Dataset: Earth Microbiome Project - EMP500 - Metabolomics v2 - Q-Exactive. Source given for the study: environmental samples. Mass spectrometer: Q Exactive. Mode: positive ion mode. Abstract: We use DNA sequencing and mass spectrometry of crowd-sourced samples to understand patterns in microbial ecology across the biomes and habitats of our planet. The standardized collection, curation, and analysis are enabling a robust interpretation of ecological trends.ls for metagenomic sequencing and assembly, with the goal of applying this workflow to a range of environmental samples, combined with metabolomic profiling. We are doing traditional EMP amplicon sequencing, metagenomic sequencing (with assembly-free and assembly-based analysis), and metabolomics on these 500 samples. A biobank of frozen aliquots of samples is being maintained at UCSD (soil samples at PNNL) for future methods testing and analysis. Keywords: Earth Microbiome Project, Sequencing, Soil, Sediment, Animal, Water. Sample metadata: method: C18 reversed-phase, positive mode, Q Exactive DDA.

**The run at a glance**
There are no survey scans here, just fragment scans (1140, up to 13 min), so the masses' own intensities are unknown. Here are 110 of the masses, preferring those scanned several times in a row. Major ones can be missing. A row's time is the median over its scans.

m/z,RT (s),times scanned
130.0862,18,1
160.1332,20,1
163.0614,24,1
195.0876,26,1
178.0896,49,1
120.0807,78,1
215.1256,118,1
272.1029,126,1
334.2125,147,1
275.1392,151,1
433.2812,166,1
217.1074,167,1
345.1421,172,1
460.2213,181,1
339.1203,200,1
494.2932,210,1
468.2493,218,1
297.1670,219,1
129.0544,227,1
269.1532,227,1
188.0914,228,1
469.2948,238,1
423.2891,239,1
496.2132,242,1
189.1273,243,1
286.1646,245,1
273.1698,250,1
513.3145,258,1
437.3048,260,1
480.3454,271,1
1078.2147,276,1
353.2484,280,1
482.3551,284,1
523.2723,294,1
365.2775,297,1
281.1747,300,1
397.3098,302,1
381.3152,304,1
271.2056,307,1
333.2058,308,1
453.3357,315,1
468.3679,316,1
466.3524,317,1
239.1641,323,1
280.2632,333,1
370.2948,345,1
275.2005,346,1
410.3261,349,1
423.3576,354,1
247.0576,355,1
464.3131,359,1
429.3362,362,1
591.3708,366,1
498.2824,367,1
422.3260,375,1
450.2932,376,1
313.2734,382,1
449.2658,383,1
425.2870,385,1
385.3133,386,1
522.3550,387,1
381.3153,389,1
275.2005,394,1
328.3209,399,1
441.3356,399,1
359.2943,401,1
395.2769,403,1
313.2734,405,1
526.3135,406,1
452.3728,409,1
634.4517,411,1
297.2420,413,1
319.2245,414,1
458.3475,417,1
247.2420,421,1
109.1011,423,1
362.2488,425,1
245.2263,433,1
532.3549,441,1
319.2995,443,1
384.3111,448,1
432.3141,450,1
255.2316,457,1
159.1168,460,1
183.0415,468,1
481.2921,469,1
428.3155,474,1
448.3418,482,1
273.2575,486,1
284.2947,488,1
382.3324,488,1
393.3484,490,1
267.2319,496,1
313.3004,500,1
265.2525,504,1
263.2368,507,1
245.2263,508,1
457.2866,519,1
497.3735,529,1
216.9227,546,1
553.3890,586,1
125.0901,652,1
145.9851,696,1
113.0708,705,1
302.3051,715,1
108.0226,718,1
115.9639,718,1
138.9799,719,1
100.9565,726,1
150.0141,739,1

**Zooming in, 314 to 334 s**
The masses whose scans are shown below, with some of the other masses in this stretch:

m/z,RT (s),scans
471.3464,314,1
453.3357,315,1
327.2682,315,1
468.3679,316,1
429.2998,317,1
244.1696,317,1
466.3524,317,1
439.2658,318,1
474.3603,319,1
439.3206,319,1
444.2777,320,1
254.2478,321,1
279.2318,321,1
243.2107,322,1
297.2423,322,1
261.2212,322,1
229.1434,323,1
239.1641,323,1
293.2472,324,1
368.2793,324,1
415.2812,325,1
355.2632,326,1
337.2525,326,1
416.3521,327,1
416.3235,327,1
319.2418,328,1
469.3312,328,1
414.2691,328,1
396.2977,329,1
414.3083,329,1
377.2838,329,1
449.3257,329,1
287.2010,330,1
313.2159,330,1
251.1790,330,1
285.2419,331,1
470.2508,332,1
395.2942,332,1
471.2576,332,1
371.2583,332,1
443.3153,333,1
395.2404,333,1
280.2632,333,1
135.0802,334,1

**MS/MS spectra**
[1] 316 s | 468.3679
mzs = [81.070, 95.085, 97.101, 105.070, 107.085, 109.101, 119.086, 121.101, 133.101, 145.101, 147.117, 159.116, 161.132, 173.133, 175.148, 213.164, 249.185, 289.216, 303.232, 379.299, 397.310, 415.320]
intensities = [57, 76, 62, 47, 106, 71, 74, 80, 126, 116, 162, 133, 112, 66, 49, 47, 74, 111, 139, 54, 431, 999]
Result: C27H46O5, seen as [M+NH4]+. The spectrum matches trihydroxycholestanoic acid, C12CCC(C(C)CCCC(C)C(=O)O)C1(C)C(O)CC1C2C(O)CC2CC(O)CCC21C (MSI level 2).

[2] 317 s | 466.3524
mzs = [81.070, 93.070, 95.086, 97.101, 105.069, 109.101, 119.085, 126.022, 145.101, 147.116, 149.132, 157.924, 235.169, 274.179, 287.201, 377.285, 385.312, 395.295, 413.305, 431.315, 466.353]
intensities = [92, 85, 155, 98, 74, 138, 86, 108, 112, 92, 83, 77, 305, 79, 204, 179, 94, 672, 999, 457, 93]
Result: C27H48NO5+; most likely C27H44O5 as [M+NH4]+. No structure assigned. Confidence 0.97.

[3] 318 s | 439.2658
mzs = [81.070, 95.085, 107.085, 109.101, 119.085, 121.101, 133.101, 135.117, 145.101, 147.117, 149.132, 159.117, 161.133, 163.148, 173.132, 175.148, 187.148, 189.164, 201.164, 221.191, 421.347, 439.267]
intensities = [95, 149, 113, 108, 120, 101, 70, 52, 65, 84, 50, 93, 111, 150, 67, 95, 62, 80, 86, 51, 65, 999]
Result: Tentative composition C22H40NaO7+. Another ion of the same compound would help confirm this. Confidence 0.59.

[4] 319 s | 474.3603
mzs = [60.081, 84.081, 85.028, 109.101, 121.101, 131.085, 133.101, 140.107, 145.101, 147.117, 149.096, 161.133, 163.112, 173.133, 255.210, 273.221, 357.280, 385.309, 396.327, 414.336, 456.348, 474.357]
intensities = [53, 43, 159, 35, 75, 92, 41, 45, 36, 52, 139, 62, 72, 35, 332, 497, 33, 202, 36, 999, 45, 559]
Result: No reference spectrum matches. Formula: undetermined. By mass alone: 163.112 C11H15O+, 149.096 C10H13O+, 131.085 C10H11+, 121.101 C9H13+, 85.028 C4H5O2+.

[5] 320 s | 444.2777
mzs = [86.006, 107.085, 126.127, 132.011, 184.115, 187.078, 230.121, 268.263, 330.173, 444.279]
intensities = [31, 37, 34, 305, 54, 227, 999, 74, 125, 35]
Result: Formula C23H41NO5S ([M+H]+), rings plus double bonds: 4. No structure assigned.

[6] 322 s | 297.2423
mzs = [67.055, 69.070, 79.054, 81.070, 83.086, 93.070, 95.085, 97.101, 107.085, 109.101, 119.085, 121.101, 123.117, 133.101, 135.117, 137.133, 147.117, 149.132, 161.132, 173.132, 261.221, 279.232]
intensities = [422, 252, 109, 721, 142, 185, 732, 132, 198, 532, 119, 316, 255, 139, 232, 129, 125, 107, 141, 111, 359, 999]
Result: A weak lead: FA 18:1;O2, C18H34O4, [M+H-H2O]+. Confidence 0.55.

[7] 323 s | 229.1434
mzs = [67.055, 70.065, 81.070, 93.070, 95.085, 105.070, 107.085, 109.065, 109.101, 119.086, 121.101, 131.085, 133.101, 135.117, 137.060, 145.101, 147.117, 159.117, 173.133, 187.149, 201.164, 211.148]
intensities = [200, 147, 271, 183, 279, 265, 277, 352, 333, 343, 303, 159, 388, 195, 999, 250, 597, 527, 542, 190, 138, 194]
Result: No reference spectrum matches. Formula: undetermined. By mass alone: 121.101 C9H13+, 109.101 C8H13+, 109.065 C7H9O+, 107.085 C8H11+, 95.085 C7H11+.

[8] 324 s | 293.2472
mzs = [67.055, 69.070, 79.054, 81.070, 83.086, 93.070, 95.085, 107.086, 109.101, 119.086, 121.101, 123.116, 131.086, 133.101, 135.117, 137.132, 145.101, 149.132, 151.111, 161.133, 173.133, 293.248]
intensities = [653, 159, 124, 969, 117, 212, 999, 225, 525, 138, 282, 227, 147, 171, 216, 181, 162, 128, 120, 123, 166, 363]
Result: A weak lead: FA 18:3 methyl ester, C19H32O2, [M+H]+. Confidence 0.58.

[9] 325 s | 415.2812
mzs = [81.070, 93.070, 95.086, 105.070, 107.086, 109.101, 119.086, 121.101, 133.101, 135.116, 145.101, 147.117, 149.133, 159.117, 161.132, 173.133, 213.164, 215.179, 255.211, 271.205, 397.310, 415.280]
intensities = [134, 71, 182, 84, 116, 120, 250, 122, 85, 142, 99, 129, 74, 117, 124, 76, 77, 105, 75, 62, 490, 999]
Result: The ion is C24H40NaO4+. Confidence 1.00.

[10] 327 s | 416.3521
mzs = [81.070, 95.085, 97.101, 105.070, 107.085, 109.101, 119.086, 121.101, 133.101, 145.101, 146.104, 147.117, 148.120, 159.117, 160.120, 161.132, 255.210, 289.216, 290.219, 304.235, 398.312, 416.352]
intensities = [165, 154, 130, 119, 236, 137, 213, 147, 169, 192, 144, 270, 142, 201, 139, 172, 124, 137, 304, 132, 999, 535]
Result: The ion is C27H46NO2+. Confidence 1.00.

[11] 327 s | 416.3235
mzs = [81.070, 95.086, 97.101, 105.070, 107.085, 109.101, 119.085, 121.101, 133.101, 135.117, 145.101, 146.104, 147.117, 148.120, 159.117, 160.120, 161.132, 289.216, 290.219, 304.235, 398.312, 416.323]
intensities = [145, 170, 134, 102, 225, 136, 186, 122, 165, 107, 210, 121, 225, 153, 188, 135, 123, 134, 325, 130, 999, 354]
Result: The ion is C27H43O3+. What was isolated is the M+1 isotope of that ion. Confidence 0.98.

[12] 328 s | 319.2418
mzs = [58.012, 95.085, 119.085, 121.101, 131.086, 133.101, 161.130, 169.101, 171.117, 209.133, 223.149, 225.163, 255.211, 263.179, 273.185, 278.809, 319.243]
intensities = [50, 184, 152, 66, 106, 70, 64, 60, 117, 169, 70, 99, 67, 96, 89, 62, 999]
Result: Tentative composition C24H31+. Confidence 0.71.

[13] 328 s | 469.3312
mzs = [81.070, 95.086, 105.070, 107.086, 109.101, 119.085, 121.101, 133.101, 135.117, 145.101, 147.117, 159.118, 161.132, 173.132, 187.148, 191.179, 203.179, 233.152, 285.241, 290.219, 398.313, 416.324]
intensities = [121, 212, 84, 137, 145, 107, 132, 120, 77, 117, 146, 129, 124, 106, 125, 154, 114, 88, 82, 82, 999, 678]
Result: Tentative composition C30H45O4+. Confidence 0.82.

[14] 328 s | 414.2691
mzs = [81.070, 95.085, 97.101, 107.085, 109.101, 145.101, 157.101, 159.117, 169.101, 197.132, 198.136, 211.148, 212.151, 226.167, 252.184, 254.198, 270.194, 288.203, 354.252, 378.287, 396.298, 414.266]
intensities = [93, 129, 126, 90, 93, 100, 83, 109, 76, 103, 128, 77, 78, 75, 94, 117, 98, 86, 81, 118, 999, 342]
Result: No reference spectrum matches. Formula: undetermined. By mass alone: 159.117 C12H15+, 145.101 C11H13+, 97.101 C7H13+, 95.085 C7H11+, 81.070 C6H9+.

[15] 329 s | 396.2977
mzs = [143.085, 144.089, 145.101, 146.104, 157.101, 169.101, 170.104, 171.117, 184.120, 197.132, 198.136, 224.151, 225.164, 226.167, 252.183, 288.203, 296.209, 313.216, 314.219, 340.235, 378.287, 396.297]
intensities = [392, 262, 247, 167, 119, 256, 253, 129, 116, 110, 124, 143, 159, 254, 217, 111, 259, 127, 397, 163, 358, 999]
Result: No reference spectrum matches. Formula: undetermined. Neutral losses: H2O to 378.287, C4H8 to 340.235. By mass alone: 171.117 C13H15+, 169.101 C13H13+, 157.101 C12H13+, 145.101 C11H13+, 143.085 C11H11+.

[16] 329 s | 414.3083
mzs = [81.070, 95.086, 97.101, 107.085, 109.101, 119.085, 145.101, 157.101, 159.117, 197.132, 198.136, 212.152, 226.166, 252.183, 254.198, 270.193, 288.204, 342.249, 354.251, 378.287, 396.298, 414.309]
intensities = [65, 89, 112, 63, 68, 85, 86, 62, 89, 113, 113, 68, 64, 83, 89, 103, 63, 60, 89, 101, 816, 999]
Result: The ion is C27H41O3+. What was isolated is the M+1 isotope of that ion.

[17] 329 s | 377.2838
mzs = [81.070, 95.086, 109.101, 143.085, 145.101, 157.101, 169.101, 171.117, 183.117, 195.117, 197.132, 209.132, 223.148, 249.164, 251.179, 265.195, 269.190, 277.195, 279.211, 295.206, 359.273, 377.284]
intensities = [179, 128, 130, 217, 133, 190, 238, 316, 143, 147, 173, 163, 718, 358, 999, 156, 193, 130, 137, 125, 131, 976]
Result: The ion is C27H37O+. Confidence 0.92.

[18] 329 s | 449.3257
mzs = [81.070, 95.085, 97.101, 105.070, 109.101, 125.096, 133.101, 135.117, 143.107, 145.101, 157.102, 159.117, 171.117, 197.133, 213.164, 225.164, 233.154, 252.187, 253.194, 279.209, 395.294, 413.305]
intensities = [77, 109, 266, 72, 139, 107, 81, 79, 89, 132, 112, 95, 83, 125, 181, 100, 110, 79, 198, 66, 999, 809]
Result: The ion is C27H45O5+. Confidence 0.99.

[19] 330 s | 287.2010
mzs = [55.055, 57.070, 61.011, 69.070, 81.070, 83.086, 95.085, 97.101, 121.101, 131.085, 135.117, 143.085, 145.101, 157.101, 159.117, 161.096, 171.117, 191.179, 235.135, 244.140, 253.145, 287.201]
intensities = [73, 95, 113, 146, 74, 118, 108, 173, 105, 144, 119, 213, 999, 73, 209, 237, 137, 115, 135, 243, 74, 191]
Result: Tentative composition C19H27O2+. A better scan would help confirm this. Confidence 0.76.

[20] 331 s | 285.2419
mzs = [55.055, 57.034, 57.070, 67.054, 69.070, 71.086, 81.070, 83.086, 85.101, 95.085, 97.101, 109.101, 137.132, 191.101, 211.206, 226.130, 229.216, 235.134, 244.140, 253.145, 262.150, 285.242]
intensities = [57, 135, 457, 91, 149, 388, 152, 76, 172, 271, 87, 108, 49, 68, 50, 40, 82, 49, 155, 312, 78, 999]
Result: A weak lead: MG 14:0, C17H34O4, [M+H-H2O]+. Confidence 0.64.

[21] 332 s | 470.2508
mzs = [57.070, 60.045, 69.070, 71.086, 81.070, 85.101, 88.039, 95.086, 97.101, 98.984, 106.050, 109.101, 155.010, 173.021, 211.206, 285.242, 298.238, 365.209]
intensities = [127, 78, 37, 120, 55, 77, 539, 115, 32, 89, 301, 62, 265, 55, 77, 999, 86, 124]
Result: A weak lead: LPS 14:0, C20H40NO9P, [M+H]+. Confidence 0.59.

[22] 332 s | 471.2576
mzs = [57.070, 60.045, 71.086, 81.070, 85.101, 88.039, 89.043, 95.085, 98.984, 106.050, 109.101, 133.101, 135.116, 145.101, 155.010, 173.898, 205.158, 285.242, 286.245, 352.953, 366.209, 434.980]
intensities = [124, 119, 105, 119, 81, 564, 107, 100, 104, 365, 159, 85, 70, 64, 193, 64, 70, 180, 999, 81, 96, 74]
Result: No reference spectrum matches. Formula: undetermined. By mass alone: 109.101 C8H13+, 106.050 C3H8NO3+, 88.039 C3H6NO2+, 60.045 C2H6NO+, 57.070 C4H9+.

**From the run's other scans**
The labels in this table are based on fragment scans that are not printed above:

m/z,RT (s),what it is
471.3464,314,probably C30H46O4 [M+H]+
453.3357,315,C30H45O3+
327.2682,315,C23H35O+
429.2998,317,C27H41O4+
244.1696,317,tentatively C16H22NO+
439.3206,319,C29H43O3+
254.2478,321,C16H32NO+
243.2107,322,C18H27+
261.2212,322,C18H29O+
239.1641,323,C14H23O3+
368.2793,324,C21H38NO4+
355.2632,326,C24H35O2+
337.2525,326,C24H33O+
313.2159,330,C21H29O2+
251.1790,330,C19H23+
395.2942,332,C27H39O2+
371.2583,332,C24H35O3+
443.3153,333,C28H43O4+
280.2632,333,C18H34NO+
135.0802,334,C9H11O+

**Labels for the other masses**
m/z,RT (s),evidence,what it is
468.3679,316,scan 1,"putatively trihydroxycholestanoic acid, C27H46O5 [M+NH4]+"
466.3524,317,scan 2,probably C27H44O5 [M+NH4]+
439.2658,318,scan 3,tentatively C22H40NaO7+
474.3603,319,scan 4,no label
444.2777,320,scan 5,probably C23H41NO5S [M+H]+
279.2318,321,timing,probably [M+H-2H2O]+ of the molecule that gives 297.2423 (tentatively FA 18:1;O2)
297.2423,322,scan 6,"tentatively FA 18:1;O2, C18H34O4 [M+H-H2O]+"
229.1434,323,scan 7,no label
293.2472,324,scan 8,"tentatively FA 18:3 methyl ester, C19H32O2 [M+H]+"
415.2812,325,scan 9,C24H40NaO4+
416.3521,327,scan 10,C27H46NO2+
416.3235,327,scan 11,perhaps an isotope peak of C27H43O3+
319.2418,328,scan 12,tentatively C24H31+
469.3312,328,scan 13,tentatively C30H45O4+
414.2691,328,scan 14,no label
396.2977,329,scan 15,no label
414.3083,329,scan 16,perhaps an isotope peak of C27H41O3+
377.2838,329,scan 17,C27H37O+
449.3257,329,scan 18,C27H45O5+
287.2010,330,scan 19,tentatively C19H27O2+
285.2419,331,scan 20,"tentatively MG 14:0, C17H34O4 [M+H-H2O]+"
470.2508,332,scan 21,"tentatively LPS 14:0, C20H40NO9P [M+H]+"
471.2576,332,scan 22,no label
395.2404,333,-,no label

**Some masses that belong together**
- At 322 s, 2 masses probably come from one molecule, tentatively FA 18:1;O2 (C18H34O4): 297.2423 [M+H-H2O]+ and 279.2318 [M+H-2H2O]+.